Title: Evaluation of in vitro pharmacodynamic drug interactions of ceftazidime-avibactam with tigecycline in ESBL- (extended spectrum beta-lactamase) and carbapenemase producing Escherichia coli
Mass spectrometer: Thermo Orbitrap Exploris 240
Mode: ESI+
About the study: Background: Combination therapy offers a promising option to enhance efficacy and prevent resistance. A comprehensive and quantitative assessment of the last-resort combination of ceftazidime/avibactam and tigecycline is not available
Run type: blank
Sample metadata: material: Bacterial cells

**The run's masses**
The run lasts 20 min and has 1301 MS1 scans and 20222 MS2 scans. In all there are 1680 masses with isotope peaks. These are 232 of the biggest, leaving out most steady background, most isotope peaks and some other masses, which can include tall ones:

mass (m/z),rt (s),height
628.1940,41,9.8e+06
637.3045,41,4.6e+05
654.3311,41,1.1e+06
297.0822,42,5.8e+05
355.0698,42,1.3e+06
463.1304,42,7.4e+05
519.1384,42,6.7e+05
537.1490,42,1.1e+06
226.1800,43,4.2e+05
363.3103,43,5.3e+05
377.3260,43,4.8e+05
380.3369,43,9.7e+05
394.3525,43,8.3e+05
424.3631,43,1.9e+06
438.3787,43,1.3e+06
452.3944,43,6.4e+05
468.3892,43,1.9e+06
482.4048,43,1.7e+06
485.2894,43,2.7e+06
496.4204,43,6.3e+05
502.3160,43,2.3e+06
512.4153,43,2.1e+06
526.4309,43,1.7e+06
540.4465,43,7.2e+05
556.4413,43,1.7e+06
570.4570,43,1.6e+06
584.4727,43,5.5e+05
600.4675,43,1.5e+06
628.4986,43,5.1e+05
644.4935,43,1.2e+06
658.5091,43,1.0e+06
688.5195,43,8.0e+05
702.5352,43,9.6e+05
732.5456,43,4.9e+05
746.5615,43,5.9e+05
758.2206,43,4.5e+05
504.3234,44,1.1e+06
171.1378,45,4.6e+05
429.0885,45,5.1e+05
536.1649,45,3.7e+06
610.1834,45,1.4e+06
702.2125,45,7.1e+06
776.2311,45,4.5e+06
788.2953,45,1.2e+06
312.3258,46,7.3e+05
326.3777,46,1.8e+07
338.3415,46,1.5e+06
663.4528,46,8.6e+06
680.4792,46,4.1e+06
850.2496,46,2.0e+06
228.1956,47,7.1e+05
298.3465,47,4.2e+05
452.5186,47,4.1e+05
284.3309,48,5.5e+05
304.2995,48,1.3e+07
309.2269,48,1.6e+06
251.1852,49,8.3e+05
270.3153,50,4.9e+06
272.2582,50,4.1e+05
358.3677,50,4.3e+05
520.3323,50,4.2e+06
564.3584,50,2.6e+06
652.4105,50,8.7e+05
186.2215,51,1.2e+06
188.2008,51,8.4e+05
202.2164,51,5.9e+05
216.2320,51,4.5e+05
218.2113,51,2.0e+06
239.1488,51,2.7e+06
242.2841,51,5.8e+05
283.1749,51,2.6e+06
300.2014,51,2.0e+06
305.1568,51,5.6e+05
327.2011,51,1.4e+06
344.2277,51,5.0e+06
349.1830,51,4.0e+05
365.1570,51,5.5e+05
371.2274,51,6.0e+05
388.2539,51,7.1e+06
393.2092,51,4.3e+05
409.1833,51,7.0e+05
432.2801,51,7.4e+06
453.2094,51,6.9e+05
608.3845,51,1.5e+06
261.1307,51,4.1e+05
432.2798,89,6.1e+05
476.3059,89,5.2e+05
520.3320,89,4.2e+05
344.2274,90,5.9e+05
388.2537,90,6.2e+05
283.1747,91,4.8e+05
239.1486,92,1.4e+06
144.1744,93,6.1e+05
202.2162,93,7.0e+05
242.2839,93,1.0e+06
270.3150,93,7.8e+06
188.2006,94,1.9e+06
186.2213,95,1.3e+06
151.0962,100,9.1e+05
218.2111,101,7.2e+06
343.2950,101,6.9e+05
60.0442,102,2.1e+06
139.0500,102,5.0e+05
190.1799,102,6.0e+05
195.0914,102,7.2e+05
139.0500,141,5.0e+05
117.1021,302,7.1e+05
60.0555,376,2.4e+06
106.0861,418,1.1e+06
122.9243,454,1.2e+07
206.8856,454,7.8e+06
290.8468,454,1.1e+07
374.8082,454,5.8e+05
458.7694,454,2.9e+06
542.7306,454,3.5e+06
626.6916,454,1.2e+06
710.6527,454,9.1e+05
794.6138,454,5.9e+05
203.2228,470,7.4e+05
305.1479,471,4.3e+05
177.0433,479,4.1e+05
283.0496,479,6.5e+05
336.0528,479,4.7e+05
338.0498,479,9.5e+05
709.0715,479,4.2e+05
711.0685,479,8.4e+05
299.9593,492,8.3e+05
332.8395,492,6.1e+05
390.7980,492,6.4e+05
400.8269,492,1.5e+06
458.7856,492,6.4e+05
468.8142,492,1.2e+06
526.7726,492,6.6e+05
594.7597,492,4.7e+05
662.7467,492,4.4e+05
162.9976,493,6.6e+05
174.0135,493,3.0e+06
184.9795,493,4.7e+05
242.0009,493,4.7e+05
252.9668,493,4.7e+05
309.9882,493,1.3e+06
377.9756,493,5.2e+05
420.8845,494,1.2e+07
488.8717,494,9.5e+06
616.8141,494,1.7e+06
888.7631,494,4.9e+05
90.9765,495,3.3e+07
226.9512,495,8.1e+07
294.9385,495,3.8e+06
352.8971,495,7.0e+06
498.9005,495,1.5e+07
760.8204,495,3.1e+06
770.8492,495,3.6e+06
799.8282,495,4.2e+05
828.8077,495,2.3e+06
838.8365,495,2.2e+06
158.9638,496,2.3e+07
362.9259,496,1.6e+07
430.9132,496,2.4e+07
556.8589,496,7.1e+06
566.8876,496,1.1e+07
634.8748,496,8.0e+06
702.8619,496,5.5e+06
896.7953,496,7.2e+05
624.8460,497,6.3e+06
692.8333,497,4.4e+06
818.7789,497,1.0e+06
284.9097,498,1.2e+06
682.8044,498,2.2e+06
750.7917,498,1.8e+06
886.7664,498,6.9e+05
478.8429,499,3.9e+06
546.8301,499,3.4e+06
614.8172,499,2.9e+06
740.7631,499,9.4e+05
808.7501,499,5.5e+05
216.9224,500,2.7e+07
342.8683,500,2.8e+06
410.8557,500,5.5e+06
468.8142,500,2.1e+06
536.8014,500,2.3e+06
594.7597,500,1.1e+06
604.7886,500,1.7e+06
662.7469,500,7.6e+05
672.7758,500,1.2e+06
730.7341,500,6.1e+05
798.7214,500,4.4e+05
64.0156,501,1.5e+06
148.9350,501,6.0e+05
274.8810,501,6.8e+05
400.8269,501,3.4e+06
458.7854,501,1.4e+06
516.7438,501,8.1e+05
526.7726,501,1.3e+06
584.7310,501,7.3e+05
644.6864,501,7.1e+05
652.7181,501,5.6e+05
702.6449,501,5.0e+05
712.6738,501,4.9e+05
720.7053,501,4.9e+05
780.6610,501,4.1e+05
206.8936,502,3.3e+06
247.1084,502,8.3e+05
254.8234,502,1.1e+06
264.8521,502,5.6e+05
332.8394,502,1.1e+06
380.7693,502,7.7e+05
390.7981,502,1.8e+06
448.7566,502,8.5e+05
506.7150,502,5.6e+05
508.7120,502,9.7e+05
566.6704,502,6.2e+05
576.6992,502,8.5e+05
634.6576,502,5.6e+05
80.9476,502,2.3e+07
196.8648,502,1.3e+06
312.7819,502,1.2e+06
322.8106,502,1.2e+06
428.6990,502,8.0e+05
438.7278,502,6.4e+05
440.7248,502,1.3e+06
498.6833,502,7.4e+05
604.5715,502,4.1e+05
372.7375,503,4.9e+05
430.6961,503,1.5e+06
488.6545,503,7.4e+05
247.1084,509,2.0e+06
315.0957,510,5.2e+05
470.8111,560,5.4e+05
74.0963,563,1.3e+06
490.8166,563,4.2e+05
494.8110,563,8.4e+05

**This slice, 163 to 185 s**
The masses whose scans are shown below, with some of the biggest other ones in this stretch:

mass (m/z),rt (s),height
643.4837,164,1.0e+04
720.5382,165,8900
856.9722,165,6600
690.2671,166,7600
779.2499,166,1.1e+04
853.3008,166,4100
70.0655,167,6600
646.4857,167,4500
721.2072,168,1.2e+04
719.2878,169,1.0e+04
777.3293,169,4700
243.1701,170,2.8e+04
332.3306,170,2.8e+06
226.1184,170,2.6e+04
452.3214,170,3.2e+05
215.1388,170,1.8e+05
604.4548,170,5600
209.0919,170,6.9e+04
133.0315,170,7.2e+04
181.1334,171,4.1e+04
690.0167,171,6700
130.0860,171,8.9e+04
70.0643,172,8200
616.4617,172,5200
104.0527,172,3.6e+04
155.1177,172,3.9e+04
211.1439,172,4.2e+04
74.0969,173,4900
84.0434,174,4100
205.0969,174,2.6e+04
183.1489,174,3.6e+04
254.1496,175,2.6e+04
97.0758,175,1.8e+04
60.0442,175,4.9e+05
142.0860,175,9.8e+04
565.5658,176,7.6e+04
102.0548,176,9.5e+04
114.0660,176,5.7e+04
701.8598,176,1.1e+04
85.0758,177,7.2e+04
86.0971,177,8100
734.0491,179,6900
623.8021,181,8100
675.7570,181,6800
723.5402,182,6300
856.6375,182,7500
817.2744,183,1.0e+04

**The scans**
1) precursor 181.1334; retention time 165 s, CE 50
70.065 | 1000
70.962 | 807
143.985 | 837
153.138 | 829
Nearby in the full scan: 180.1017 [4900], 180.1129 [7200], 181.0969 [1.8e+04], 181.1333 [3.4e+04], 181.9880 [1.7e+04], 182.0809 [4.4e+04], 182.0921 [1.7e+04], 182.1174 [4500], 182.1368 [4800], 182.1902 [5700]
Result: The ion is C10H17N2O+.
Candidates for C10H16N2O [M+H]+, with the chance of each:
Smipine, O=CN1CCCCC1C1=NCCC1 0.26
2-(3,4-dihydro-2H-pyrrol-4-yl)piperidine-1-carbaldehyde, O=CN1CCCCC1C1C=NCC1 0.11
something else 0.63
Assigned peaks:
153.138: C9H17N2+ (loss of CO)
70.065: C4H8N+

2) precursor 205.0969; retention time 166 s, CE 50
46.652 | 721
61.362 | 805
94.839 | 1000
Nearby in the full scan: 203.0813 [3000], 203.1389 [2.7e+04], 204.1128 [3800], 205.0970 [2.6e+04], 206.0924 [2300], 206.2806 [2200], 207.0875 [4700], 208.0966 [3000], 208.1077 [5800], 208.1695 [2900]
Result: Ion formula probably C11H13N2O2+. This ion alone may not settle the call. Some main peaks are unassigned, so the spectrum may be mixed.

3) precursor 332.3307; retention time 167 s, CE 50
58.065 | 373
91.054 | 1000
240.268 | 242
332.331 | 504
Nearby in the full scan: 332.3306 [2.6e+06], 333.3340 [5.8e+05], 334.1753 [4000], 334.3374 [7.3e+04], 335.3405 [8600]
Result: Benzyl-dimethyl-tetradecylammonium, CCCCCCCCCCCCCC[N+](C)(C)Cc1ccccc1 or a close isomer (C23H42N, [M]+). Class: Benzene and substituted derivatives.
Assigned peaks:
332.331: C23H42N+ precursor
240.268: C16H34N+ (loss of C7H8)
91.054: C7H7+
58.065: C3H8N+

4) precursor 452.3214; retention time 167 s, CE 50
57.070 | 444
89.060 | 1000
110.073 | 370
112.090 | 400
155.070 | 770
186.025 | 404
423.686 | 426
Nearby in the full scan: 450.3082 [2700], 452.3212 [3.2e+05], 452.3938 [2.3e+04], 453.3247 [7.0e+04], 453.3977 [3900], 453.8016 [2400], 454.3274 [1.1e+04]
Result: Ion formula probably C22H46NO8+.
Assigned peaks:
186.025: C3H8NO8+
155.070: C8H11O3+
89.060: C4H9O2+
57.070: C4H9+

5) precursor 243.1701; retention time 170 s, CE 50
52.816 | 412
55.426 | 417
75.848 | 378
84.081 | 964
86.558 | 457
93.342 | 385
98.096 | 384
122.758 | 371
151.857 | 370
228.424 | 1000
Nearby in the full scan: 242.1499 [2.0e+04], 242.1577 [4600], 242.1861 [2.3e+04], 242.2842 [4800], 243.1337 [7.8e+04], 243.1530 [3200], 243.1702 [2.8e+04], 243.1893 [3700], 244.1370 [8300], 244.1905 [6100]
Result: Ion formula probably C12H23N2O3+. Some main peaks are unassigned, so the spectrum may be mixed. The spectrum may be mixed.

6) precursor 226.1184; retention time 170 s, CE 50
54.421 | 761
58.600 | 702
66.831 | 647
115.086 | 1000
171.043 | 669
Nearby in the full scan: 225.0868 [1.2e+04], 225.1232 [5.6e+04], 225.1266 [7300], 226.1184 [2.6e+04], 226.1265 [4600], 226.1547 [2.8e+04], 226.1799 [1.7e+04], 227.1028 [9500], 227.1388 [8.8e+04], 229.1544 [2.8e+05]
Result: The ion is C10H16N3O3+. This ion alone may not settle the call. Some main peaks are unassigned, so the spectrum may be mixed. The spectrum may be mixed.

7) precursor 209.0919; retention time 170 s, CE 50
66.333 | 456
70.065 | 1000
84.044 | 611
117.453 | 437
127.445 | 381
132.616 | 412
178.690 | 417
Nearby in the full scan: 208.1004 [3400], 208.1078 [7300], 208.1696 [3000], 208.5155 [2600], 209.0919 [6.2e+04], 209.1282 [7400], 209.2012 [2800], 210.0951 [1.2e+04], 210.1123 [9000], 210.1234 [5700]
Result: The ion is C10H13N2O3+. A better scan would help confirm this. Some main peaks are unassigned, so the spectrum may be mixed.

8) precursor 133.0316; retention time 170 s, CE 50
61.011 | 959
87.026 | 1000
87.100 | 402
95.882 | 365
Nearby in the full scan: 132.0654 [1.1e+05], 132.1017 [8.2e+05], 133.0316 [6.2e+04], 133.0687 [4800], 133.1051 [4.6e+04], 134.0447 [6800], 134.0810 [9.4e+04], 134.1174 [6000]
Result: The ion is C5H9O2S+.
Assigned peaks:
87.026: C4H7S+ (loss of CH2O2)
61.011: C2H5S+ (loss of C3H4O2)

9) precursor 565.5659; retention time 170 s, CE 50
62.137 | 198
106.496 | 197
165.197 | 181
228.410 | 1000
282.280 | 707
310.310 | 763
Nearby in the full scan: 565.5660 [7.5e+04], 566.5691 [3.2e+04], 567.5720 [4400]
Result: Ion formula probably C36H73N2O2+. Some main peaks are unassigned, so the spectrum may be mixed.

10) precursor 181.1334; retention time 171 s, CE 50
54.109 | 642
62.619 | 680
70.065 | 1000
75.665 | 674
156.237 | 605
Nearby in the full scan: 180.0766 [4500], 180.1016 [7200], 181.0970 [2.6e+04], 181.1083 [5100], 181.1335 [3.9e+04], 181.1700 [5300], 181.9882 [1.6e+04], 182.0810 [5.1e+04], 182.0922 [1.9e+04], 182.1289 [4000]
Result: Ion formula probably C10H17N2O+. A better scan would help confirm this. Some main peaks are unassigned, so the spectrum may be mixed.

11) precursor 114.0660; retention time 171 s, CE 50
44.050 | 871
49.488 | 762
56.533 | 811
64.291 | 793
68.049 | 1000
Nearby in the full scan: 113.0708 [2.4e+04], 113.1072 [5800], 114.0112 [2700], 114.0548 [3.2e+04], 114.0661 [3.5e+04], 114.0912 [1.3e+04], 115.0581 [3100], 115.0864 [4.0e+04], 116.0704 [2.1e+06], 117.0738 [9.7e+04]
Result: The ion is C4H8N3O+. A better scan would help confirm this. The spectrum may be mixed.

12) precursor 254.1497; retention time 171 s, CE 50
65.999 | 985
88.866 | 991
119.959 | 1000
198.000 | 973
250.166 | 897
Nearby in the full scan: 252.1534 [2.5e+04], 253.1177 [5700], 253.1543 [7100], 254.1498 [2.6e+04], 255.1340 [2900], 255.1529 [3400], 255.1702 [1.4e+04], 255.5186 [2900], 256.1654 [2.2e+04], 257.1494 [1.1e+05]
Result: The ion is C12H20N3O3+. A better scan would help confirm this. Some main peaks are unassigned, so the spectrum may be mixed.

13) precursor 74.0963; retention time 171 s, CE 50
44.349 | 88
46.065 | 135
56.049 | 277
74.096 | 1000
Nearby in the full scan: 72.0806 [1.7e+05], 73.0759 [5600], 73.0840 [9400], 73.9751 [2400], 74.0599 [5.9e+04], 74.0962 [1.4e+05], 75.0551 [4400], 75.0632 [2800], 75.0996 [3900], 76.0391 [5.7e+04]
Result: Ion C4H12N+, likely [M+H]+ of C4H11N; structure open.

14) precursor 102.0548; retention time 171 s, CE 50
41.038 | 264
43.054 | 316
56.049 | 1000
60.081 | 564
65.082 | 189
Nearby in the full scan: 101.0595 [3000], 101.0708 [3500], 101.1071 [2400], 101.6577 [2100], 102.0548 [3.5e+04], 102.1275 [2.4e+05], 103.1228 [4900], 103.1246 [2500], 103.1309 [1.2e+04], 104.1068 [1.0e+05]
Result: The ion is C4H8NO2+. May be an in-source fragment.
Assigned peaks:
56.049: C3H6N+ (loss of CH2O2)
43.054: C3H7+ (loss of CHNO2)
41.038: C3H5+ (loss of CH3NO2)

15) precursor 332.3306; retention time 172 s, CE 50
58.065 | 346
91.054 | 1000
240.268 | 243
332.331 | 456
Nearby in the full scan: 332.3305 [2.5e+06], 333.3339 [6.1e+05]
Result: Benzyl-dimethyl-tetradecylammonium, CCCCCCCCCCCCCC[N+](C)(C)Cc1ccccc1 or a close isomer (C23H42N, [M]+). Class: Benzene and substituted derivatives.
Assigned peaks:
332.331: C23H42N+ precursor
240.268: C16H34N+ (loss of C7H8)
91.054: C7H7+
58.065: C3H8N+

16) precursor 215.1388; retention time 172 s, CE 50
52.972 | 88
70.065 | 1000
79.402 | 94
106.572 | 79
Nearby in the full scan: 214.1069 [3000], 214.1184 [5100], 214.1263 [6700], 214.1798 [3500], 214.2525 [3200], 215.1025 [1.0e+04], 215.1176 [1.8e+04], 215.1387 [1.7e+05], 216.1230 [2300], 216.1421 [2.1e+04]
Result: [M+H]+ of C10H18N2O3; probably H-Pro-Val-OH, CC(C)C(NC(=O)C1CCCN1)C(=O)O or a near isomer. A better scan would help confirm this.
Assigned peaks:
70.065: C4H8N+

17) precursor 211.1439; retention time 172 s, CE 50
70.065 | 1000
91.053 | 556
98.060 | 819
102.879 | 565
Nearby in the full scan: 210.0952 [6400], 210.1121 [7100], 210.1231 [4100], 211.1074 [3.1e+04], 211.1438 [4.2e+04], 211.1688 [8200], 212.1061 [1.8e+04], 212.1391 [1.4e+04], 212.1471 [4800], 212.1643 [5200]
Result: The ion is C11H19N2O2+. Class: Carboxylic acids and derivatives.
Candidates for C11H18N2O2 [M+H]+, with the chance of each:
Cyclo(proline-leucine), CC(C)CC1NC(=O)C2CCCN2C1=O 0.32
something else 0.68
Assigned peaks:
98.060: C5H8NO+
91.053: C7H7+
70.065: C4H8N+

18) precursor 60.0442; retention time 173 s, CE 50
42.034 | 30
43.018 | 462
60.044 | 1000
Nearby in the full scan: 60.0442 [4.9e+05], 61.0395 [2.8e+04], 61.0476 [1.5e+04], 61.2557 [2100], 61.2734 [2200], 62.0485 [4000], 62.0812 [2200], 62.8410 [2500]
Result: The ion is C2H6NO+.
Assigned peaks:
60.044: C2H6NO+ precursor
43.018: C2H3O+ (loss of NH3)
42.034: C2H4N+ (loss of H2O)

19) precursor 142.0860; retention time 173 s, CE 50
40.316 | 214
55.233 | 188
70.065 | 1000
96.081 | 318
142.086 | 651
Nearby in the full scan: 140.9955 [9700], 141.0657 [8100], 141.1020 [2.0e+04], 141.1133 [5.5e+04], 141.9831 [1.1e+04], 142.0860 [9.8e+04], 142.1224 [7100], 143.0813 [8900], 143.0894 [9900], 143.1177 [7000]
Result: The ion is C7H12NO2+.
Candidates for C7H11NO2 [M+H]+, with the chance of each:
CC1OC(=O)C2CCCN12 0.14
something else 0.86
Assigned peaks:
142.086: C7H12NO2+ precursor
96.081: C6H10N+ (loss of CH2O2)
70.065: C4H8N+ (loss of C3H4O2)

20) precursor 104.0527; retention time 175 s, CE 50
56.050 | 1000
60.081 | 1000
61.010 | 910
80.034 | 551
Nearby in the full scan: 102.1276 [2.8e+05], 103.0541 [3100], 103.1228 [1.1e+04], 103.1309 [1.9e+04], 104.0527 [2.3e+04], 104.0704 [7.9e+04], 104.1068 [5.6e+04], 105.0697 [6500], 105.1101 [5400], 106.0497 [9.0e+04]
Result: The ion is C4H10NS+. May be an in-source fragment.
Assigned peaks:
61.010: C2H5S+ (loss of C2H5N)
60.081: C3H10N+ (loss of CS)
56.050: C3H6N+ (loss of CH4S)

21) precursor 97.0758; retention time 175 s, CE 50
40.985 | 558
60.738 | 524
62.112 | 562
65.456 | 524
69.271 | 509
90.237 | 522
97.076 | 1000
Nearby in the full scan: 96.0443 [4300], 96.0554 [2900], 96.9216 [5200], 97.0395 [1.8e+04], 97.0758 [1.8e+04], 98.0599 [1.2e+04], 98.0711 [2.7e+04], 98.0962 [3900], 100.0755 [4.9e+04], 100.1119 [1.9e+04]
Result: Ion formula probably C5H9N2+. This ion alone may not settle the call. Some main peaks are unassigned, so the spectrum may be mixed. The spectrum may be mixed.

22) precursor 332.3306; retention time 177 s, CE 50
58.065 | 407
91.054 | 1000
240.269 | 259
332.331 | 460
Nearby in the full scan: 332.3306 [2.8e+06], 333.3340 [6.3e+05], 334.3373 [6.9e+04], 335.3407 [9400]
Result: Benzyl-dimethyl-tetradecylammonium, CCCCCCCCCCCCCC[N+](C)(C)Cc1ccccc1 or a close isomer (C23H42N, [M]+).
Assigned peaks:
332.331: C23H42N+ precursor
240.269: C16H34N+ (loss of C7H8)
91.054: C7H7+
58.065: C3H8N+

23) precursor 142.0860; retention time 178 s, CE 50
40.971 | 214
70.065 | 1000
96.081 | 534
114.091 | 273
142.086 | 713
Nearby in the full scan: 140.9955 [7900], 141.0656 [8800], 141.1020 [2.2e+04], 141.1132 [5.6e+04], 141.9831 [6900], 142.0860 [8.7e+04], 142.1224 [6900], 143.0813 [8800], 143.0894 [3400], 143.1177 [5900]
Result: The ion is C7H12NO2+.
Candidates for C7H11NO2 [M+H]+, with the chance of each:
CC1OC(=O)C2CCCN12 0.14
something else 0.86
Assigned peaks:
142.086: C7H12NO2+ precursor
114.091: C6H12NO+ (loss of CO)
96.081: C6H10N+ (loss of CH2O2)
70.065: C4H8N+ (loss of C3H4O2)

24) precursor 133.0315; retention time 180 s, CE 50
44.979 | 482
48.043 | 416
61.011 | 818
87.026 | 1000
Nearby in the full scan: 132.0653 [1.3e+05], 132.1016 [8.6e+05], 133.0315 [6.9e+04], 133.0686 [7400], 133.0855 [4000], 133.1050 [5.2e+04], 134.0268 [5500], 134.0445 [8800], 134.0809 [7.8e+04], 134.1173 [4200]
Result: The ion is C5H9O2S+.
Assigned peaks:
87.026: C4H7S+ (loss of CH2O2)
61.011: C2H5S+ (loss of C3H4O2)
44.979: CHS+ (loss of C4H8O2)

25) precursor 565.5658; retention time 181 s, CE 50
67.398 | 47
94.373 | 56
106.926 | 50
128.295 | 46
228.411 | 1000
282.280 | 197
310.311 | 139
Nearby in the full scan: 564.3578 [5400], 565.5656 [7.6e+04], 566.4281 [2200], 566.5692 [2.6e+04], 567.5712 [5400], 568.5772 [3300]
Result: The ion is C36H73N2O2+. Some main peaks are unassigned, so the spectrum may be mixed.

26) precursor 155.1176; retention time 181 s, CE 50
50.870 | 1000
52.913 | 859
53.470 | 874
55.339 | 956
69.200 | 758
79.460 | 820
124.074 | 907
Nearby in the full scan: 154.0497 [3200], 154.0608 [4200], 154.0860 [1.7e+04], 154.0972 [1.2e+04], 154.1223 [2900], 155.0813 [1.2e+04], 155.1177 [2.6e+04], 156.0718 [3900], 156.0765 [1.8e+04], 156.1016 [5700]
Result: The ion is C8H15N2O+. A better scan would help confirm this. Some main peaks are unassigned, so the spectrum may be mixed.

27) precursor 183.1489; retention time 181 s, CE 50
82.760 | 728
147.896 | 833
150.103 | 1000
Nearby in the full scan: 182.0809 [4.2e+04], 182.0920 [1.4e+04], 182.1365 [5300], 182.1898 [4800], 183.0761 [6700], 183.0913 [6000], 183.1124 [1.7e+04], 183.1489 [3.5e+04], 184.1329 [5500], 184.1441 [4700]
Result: The ion is C10H19N2O+. A better scan would help confirm this. Some main peaks are unassigned, so the spectrum may be mixed.

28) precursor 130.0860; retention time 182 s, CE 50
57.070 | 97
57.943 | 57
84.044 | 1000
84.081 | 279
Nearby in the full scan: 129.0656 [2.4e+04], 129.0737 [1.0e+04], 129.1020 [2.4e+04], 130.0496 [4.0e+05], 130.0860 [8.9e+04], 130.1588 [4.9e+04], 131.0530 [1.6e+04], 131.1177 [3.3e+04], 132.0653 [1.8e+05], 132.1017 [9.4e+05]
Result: The ion is C6H12NO2+.
Assigned peaks:
84.081: C5H10N+ (loss of CH2O2)
84.044: C4H6NO+ (loss of C2H6O)
57.070: C4H9+ (loss of C2H3NO2)

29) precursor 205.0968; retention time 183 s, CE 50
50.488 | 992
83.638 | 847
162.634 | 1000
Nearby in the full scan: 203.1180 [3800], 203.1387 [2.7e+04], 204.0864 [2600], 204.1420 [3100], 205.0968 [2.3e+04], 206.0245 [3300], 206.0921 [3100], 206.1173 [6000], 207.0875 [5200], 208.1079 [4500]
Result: Ion formula probably C11H13N2O2+. This ion alone may not settle the call. Some main peaks are unassigned, so the spectrum may be mixed.

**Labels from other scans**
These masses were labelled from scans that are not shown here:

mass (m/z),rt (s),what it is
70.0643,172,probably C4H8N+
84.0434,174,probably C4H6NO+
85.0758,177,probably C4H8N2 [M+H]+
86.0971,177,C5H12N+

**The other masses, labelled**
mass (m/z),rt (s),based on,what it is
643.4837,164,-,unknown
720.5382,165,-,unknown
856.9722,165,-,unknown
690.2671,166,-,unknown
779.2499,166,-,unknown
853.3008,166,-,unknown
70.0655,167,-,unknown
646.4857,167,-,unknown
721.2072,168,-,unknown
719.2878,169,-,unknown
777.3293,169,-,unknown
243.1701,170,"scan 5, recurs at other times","tentatively C12H23N2O3+ (the spectrum may be mixed) (perhaps background, or a peak's tail)"
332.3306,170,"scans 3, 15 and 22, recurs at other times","Benzyl-dimethyl-tetradecylammonium or an isomer, C23H42N [M]+, usually a lab contaminant (perhaps background, or a peak's tail)"
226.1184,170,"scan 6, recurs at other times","probably C10H16N3O3+ (the spectrum may be mixed) (perhaps background, or a peak's tail)"
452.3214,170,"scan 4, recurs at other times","tentatively C22H46NO8+ (perhaps background, or a peak's tail)"
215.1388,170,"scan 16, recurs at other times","likely H-Pro-Val-OH or an isomer, C10H18N2O3 [M+H]+ (perhaps background, or a peak's tail)"
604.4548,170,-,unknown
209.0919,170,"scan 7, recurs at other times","probably C10H13N2O3+ (the spectrum may be mixed) (perhaps background, or a peak's tail)"
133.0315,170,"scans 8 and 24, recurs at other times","C5H9O2S+ (perhaps background, or a peak's tail)"
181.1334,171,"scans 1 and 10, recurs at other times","C10H17N2O+ (perhaps background, or a peak's tail)"
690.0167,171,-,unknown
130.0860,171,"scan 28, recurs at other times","C6H12NO2+ (perhaps background, or a peak's tail)"
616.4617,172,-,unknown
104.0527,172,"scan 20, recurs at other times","C4H10NS+ (perhaps background, or a peak's tail)"
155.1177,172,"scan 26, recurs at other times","probably C8H15N2O+ (the spectrum may be mixed) (perhaps background, or a peak's tail)"
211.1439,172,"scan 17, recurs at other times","C11H19N2O2+ (perhaps background, or a peak's tail)"
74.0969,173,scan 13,probably C4H11N [M+H]+
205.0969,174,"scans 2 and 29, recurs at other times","tentatively C11H13N2O2+ (the spectrum may be mixed) (perhaps background, or a peak's tail)"
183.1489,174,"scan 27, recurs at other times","probably C10H19N2O+ (the spectrum may be mixed) (perhaps background, or a peak's tail)"
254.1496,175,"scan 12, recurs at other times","probably C12H20N3O3+ (the spectrum may be mixed) (perhaps background, or a peak's tail)"
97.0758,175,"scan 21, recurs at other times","tentatively C5H9N2+ (the spectrum may be mixed) (perhaps background, or a peak's tail)"
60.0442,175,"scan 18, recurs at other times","C2H6NO+ (perhaps background, or a peak's tail)"
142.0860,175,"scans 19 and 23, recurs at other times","C7H12NO2+ (perhaps background, or a peak's tail)"
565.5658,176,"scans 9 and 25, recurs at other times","tentatively C36H73N2O2+ (the spectrum may be mixed) (perhaps background, or a peak's tail)"
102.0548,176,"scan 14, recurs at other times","C4H8NO2+ (perhaps background, or a peak's tail)"
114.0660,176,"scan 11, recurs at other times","probably C4H8N3O+ (the spectrum may be mixed) (perhaps background, or a peak's tail)"
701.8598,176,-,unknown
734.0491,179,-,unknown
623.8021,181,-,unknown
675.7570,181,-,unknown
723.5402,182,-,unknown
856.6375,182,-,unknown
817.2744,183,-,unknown